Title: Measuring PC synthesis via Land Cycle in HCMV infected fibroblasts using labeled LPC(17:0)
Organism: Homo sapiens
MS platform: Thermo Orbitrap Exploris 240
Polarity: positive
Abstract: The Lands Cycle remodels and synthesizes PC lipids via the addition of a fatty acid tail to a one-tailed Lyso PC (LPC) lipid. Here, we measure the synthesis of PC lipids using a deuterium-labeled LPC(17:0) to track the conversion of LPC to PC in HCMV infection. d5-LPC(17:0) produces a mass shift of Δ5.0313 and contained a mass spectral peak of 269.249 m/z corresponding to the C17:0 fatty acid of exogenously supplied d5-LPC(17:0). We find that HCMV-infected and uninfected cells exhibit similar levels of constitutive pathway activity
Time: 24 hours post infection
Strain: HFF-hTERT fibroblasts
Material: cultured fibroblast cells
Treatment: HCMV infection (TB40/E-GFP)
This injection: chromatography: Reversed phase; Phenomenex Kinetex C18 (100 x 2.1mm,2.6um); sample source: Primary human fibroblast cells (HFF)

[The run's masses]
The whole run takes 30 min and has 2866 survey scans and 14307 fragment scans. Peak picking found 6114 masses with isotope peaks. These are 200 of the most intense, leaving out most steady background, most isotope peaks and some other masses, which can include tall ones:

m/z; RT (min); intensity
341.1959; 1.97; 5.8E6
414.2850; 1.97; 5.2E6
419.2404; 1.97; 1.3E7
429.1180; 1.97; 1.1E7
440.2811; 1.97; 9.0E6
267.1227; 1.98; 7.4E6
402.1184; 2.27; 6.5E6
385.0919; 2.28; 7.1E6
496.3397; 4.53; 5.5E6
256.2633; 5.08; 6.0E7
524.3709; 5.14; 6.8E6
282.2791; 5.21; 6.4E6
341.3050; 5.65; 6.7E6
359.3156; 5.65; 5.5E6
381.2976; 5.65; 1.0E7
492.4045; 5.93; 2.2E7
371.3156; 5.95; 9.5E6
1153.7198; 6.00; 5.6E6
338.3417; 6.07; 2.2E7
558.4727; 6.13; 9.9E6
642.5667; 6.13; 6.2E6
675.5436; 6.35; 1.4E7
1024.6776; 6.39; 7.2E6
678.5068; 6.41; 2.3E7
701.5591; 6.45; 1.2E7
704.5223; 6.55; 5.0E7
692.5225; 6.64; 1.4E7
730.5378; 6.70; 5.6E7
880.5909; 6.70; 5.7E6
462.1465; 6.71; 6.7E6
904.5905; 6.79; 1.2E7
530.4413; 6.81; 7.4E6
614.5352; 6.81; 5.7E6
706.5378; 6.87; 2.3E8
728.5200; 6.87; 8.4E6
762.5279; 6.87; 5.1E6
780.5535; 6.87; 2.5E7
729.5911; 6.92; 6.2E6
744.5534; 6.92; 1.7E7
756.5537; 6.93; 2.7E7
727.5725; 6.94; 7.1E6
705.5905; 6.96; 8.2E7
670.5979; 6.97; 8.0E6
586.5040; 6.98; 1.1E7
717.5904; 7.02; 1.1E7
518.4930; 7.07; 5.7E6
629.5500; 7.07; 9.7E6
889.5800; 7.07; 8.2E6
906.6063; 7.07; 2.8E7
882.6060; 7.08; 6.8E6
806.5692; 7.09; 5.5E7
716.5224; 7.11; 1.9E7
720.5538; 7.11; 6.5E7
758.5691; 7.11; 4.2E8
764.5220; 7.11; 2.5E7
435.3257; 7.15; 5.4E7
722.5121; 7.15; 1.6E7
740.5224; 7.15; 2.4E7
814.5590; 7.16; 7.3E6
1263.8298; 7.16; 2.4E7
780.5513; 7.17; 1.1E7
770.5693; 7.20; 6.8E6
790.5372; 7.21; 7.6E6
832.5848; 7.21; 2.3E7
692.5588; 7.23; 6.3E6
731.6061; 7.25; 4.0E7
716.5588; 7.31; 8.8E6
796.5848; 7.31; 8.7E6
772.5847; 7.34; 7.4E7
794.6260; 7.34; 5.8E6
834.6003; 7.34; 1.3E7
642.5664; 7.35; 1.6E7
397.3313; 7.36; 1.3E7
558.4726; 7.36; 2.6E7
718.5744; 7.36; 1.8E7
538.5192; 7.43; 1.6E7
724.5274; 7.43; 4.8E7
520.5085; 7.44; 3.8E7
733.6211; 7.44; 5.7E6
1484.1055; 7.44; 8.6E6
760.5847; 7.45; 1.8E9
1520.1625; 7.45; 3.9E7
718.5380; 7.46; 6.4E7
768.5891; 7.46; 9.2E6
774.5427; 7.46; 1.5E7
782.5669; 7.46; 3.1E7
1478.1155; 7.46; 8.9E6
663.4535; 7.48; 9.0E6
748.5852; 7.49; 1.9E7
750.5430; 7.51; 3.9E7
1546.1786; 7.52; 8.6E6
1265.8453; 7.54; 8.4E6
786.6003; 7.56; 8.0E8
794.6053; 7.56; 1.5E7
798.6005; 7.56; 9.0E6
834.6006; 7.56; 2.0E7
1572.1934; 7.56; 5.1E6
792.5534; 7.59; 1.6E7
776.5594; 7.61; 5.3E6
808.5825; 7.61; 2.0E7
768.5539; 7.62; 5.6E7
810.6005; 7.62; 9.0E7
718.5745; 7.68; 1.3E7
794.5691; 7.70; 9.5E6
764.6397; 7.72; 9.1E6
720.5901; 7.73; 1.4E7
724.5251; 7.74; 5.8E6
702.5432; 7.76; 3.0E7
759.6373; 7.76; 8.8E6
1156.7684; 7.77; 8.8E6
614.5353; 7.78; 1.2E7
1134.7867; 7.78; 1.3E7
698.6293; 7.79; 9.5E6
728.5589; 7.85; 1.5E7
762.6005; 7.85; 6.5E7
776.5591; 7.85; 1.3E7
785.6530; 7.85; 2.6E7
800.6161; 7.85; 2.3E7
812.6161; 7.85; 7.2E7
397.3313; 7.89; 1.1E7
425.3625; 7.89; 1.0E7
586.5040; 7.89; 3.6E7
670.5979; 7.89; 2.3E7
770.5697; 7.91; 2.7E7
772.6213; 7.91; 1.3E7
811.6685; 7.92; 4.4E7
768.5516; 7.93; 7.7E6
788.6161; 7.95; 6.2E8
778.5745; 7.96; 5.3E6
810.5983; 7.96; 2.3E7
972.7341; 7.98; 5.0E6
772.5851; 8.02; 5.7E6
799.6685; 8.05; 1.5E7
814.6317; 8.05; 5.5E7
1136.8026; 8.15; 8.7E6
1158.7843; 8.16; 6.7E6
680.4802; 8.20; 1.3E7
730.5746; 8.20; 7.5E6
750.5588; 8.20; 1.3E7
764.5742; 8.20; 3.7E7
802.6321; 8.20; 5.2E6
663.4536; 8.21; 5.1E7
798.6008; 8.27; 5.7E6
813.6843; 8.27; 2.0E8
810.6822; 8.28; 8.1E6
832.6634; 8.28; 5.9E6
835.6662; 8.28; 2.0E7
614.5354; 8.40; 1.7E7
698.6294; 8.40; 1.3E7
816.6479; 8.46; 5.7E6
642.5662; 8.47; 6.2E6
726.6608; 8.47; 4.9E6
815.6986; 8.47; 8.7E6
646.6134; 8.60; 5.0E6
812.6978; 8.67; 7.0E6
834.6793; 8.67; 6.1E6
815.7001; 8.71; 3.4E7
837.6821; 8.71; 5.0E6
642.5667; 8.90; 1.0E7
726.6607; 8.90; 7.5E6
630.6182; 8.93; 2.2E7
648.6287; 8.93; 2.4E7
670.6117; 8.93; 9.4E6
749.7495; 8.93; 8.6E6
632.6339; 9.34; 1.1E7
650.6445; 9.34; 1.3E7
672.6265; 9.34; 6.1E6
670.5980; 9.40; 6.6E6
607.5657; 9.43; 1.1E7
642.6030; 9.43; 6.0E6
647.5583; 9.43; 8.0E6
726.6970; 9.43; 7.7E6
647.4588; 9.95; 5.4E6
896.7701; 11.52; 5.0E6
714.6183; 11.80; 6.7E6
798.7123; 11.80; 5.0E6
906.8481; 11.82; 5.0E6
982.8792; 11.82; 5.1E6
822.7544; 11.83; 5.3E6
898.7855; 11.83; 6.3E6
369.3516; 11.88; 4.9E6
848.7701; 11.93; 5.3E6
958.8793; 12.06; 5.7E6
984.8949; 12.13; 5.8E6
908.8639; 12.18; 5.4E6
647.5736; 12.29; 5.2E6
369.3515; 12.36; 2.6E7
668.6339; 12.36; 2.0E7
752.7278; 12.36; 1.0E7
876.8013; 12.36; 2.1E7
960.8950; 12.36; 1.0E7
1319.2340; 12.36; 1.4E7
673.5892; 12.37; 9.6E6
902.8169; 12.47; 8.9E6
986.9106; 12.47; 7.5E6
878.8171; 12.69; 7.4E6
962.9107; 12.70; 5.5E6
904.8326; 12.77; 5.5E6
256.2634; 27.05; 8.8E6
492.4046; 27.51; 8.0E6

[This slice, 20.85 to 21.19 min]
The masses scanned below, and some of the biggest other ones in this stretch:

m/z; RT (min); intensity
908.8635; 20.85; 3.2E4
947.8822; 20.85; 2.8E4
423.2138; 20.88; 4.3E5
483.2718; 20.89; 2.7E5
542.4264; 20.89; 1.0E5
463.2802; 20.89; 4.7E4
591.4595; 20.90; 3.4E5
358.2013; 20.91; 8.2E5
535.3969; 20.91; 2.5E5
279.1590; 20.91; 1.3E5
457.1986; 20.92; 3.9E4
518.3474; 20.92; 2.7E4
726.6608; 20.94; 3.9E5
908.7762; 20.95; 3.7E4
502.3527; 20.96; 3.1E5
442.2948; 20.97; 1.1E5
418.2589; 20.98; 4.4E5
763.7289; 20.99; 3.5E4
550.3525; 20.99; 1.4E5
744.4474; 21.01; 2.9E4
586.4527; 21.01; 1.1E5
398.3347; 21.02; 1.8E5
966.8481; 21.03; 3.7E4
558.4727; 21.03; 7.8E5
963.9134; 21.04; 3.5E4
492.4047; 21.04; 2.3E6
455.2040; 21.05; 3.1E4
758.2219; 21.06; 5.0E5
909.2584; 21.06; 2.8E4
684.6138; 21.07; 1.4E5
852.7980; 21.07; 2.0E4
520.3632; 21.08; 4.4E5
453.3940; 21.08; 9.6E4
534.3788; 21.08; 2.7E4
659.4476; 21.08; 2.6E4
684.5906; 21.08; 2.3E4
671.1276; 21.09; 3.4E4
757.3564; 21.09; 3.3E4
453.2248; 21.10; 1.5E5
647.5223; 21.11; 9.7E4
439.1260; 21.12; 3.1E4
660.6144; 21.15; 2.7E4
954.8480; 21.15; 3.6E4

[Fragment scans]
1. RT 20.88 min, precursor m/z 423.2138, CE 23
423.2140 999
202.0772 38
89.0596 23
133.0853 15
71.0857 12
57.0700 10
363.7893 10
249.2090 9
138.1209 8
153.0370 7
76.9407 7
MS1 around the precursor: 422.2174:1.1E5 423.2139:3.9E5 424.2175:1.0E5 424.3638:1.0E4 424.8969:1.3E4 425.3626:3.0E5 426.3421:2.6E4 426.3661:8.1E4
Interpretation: Formula: undetermined. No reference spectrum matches.

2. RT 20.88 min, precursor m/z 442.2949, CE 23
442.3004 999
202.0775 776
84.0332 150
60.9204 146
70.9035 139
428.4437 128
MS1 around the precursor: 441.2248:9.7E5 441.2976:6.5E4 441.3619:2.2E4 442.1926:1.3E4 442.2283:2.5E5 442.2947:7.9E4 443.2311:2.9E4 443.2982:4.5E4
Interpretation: Ranked ion formulas (unconfirmed): C27H40NO4+, score 0.11. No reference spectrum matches. The spectrum may be mixed.

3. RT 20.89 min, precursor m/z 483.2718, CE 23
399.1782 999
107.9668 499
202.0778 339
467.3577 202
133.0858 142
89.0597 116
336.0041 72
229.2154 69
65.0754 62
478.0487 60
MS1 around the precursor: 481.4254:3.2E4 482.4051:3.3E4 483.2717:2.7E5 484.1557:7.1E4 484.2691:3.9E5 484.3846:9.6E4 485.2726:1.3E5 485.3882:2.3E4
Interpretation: Formula: undetermined. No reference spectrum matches.

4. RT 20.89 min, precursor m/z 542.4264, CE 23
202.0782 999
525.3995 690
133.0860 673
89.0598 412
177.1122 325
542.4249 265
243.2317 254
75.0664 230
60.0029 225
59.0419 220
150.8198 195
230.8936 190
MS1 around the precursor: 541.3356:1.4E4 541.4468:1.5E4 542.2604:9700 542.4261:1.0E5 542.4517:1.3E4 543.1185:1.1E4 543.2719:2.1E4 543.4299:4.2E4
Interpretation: Ion formula C27H60NO9+; adduct and structure open. Estimated probability 0.99. Class: Organooxygen compounds.
Fragment ions: m/z 89.0598 C4H9O2+; m/z 133.0860 C6H13O3+; m/z 177.1122 C8H17O4+; m/z 243.2317 C15H31O2+; m/z 525.3995 C27H57O9+ (NH3 lost); m/z 542.4249 precursor

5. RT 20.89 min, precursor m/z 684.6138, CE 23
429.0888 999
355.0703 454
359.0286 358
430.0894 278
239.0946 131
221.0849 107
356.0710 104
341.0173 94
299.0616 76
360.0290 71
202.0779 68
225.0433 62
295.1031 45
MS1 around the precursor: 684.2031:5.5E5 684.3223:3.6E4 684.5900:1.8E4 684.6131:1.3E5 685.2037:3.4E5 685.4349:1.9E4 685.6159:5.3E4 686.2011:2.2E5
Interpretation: Likely siloxane background ion. Estimated probability 0.95. The spectrum may be mixed.

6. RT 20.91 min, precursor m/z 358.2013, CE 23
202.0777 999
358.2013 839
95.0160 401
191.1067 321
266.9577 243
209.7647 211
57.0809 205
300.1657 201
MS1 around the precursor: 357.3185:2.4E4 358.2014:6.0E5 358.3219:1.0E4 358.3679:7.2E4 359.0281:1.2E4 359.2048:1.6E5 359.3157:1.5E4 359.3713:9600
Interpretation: Best ion formula, uncertain: C21H28NO4+. This scan alone may not settle the call.

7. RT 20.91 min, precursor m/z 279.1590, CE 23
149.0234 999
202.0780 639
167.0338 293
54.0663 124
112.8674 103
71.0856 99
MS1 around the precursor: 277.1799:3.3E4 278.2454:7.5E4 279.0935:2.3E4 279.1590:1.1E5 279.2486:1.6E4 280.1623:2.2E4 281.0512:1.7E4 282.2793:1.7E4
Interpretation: Tentatively MEHP, CCCCC(CC)COC(=O)c1ccccc1C(=O)O or a related isomer (C16H22O4, [M+H]+). Estimated probability 0.63. Class: Benzene and substituted derivatives.
Fragment ions: m/z 71.0856 C5H11+; m/z 149.0234 C8H5O3+; m/z 167.0338 C8H7O4+
Structure candidates for C16H22O4 [M+H]+, most likely first: MEHP, CCCCC(CC)COC(=O)c1ccccc1C(=O)O: 0.32; Octyl hydrogen phthalate, CCCCCCCCOC(=O)c1ccccc1C(=O)O: 0.04; other: 0.64

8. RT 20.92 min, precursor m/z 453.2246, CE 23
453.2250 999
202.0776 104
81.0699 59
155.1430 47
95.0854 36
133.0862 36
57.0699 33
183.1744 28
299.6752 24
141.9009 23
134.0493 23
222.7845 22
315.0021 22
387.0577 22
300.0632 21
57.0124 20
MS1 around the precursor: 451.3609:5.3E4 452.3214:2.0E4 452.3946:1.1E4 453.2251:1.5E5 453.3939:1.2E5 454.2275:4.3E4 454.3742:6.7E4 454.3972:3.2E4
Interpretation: Best ion formula, uncertain: C25H34NaO6+. Estimated probability 0.64.
Fragment ions: m/z 57.0699 C4H9+; m/z 81.0699 C6H9+; m/z 95.0854 C7H11+; m/z 155.1430 C10H19O+; m/z 183.1744 C12H23O+; m/z 453.2250 precursor
Structure candidates for C25H34O6 [M+Na]+, most likely first: Erectquione C, CC(C)=CCC1=C(OC(=O)C(C)C)C(=O)C2=C(C1=O)C1CC(C)(CCC1C(C)(C)O)O2: 0.11; other: 0.89

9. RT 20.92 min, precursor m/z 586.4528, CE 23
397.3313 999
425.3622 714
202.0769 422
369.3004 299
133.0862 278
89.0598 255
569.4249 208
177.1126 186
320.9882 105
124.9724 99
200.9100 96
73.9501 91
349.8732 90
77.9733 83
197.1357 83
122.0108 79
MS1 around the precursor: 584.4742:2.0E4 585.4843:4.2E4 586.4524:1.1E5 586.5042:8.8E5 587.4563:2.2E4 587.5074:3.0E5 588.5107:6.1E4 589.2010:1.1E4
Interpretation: Best ion formula, uncertain: C29H64NO10+. The spectrum may be mixed.

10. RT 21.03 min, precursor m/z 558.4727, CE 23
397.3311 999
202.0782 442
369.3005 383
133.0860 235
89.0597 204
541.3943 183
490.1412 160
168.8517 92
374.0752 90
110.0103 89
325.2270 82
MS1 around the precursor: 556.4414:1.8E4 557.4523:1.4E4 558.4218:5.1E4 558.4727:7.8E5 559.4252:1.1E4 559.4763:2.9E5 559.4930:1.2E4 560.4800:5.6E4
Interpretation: Best ion formula, uncertain: C32H64NO6+.
Fragment ions: m/z 369.3005 C22H41O4+; m/z 397.3311 C24H45O4+

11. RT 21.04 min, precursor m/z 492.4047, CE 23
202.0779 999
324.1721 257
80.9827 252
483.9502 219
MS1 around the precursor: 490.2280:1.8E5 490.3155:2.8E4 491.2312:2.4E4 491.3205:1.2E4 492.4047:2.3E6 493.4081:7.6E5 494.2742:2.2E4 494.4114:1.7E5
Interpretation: Best ion formula, uncertain: C30H54NO4+.

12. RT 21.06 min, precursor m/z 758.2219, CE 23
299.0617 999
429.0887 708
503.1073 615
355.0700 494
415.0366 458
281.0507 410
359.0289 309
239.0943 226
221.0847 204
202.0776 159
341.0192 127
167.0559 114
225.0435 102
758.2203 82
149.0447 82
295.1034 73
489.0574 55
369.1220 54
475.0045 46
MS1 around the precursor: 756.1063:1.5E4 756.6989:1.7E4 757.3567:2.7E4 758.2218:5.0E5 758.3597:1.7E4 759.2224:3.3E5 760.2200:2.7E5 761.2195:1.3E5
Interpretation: Formula: undetermined. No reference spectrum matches.

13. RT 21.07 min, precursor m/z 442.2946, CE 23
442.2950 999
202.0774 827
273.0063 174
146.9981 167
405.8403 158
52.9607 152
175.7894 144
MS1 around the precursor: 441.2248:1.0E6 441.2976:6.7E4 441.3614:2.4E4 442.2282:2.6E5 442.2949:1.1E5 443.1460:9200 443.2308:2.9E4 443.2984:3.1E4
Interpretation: Ranked ion formulas (unconfirmed): C27H40NO4+, score 0.12. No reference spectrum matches. The spectrum may be mixed.

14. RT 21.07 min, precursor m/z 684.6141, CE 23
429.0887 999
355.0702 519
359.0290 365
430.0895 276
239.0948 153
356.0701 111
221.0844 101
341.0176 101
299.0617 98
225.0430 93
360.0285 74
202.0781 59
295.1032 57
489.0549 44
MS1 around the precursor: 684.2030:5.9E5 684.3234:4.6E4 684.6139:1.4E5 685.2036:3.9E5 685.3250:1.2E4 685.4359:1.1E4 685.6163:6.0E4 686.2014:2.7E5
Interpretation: Likely siloxane background ion. Estimated probability 0.95. The spectrum may be mixed.

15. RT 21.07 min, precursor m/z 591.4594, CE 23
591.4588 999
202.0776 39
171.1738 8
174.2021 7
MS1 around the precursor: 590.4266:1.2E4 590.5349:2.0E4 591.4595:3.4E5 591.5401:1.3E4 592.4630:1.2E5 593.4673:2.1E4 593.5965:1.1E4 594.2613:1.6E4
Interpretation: Best ion formula, uncertain: C34H64NaO6+. This scan alone may not settle the call.

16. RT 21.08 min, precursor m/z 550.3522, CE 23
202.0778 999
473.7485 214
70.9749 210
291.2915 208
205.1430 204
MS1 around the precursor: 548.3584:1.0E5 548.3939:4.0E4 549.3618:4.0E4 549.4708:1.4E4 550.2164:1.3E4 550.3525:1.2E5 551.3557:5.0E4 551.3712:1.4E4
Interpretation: Ranked ion formulas (unconfirmed): C34H48NO5+, score 0.44. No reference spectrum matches.

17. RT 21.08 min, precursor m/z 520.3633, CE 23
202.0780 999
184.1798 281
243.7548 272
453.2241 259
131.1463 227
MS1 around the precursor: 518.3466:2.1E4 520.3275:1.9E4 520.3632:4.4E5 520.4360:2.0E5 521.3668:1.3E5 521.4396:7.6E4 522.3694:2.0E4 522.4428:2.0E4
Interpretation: Best ion formula, uncertain: C30H50NO6+. Some main peaks are unassigned, so the spectrum may be mixed.

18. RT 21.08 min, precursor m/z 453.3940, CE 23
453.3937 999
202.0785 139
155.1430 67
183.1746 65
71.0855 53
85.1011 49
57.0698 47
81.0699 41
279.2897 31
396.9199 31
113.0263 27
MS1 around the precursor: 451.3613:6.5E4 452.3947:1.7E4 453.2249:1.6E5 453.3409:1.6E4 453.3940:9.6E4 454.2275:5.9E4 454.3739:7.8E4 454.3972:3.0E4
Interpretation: Best ion formula, uncertain: C28H53O4+. May be an in-source fragment. Estimated probability 0.52. The spectrum may be mixed.
Fragment ions: m/z 57.0698 C4H9+; m/z 71.0855 C5H11+; m/z 81.0699 C6H9+; m/z 85.1011 C6H13+; m/z 155.1430 C10H19O+; m/z 183.1746 C12H23O+; m/z 453.3937 precursor

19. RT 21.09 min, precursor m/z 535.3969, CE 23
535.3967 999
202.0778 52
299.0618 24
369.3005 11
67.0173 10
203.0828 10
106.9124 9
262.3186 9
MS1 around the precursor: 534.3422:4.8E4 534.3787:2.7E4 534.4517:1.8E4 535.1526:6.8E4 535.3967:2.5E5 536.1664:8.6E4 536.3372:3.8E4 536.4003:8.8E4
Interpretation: Best ion formula, uncertain: C30H56NaO6+. Another ion of the same compound would help confirm this.

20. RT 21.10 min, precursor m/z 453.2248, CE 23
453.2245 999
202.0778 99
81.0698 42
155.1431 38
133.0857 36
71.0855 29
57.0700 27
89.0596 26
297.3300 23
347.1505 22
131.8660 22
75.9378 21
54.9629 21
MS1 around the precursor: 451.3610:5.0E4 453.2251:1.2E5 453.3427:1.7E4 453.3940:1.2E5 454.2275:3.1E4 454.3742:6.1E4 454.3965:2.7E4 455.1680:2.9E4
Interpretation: Best ion formula, uncertain: C25H34NaO6+. Estimated probability 0.64. The spectrum may be mixed.
Fragment ions: m/z 57.0700 C4H9+; m/z 71.0855 C5H11+; m/z 81.0698 C6H9+; m/z 155.1431 C10H19O+; m/z 453.2245 precursor

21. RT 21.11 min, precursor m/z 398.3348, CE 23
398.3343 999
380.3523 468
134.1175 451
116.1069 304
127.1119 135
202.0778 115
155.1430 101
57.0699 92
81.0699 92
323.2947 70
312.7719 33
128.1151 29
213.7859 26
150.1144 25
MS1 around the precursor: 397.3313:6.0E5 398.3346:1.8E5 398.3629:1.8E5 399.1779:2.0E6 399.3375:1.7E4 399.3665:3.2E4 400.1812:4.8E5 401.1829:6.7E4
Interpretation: Ion formula C24H45O4+; adduct and structure open. The selected precursor is its M+1 isotope peak. The spectrum may be mixed.

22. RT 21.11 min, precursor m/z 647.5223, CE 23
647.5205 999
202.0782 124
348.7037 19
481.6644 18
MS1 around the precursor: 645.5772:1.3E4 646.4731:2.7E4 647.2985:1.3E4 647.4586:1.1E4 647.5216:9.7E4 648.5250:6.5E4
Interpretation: Ion formula C38H72NaO6+; adduct and structure open. Another ion of the same compound would help confirm this.

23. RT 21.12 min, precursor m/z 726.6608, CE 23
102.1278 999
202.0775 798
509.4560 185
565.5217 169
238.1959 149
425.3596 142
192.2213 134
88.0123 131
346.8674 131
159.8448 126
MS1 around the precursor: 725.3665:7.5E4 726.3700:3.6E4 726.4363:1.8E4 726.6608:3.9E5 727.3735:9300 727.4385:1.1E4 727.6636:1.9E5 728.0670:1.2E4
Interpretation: Ion formula C44H88NO6+; adduct and structure open. This scan alone may not settle the call.

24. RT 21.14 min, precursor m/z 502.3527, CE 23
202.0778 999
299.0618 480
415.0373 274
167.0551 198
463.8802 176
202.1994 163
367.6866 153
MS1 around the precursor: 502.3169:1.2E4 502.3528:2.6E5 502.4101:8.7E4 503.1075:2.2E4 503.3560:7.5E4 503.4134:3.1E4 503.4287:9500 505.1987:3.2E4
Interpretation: Likely siloxane background ion. Estimated probability 0.95.

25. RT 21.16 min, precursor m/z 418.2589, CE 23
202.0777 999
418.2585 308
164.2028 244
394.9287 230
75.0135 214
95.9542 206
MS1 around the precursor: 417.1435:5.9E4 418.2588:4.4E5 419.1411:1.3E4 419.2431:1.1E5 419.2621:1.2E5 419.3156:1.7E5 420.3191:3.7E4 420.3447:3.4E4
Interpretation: Best ion formula, uncertain: C24H36NO5+. Estimated probability 0.62.

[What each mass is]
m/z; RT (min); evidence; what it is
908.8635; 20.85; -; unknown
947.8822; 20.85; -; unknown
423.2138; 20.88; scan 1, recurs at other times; unknown (perhaps background, or a peak's tail)
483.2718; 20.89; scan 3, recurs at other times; unknown (perhaps background, or a peak's tail)
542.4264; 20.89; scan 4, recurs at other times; C27H60NO9+ (perhaps background, or a peak's tail)
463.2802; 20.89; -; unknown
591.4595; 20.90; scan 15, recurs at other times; tentatively C34H64NaO6+ (perhaps background, or a peak's tail)
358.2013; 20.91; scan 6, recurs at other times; tentatively C21H28NO4+ (perhaps background, or a peak's tail)
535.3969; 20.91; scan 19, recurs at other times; tentatively C30H56NaO6+ (perhaps background, or a peak's tail)
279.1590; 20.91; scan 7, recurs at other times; tentatively MEHP or an isomer, C16H22O4 [M+H]+, usually a lab contaminant (perhaps background, or a peak's tail)
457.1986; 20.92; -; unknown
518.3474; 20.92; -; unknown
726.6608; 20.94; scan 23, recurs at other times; probably C44H88NO6+ (perhaps background, or a peak's tail)
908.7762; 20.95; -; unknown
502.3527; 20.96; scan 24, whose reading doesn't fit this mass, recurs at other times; unknown (perhaps background, or a peak's tail)
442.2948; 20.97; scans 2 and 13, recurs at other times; unknown (perhaps background, or a peak's tail)
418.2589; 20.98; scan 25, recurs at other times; tentatively C24H36NO5+ (perhaps background, or a peak's tail)
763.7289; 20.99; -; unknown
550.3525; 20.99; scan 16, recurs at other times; unknown (perhaps background, or a peak's tail)
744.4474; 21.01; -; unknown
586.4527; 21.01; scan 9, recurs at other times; tentatively C29H64NO10+ (the spectrum may be mixed) (perhaps background, or a peak's tail)
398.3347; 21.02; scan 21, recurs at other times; perhaps an isotope peak of C24H45O4+ (perhaps background, or a peak's tail)
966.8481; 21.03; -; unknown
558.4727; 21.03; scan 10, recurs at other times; tentatively C32H64NO6+ (perhaps background, or a peak's tail)
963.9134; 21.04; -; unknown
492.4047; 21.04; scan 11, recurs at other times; tentatively C30H54NO4+ (perhaps background, or a peak's tail)
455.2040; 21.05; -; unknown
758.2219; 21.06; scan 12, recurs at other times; unknown (perhaps background, or a peak's tail)
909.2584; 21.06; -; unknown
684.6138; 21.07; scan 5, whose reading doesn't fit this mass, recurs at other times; unknown (perhaps background, or a peak's tail)
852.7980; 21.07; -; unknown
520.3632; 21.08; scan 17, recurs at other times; tentatively C30H50NO6+ (the spectrum may be mixed) (perhaps background, or a peak's tail)
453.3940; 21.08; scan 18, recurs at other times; tentatively C28H53O4+ (the spectrum may be mixed) (perhaps background, or a peak's tail)
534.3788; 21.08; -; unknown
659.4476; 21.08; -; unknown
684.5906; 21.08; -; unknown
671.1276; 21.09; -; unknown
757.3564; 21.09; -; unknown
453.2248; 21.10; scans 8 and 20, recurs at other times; tentatively C25H34NaO6+ (perhaps background, or a peak's tail)
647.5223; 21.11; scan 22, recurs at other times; probably C38H72NaO6+ (perhaps background, or a peak's tail)
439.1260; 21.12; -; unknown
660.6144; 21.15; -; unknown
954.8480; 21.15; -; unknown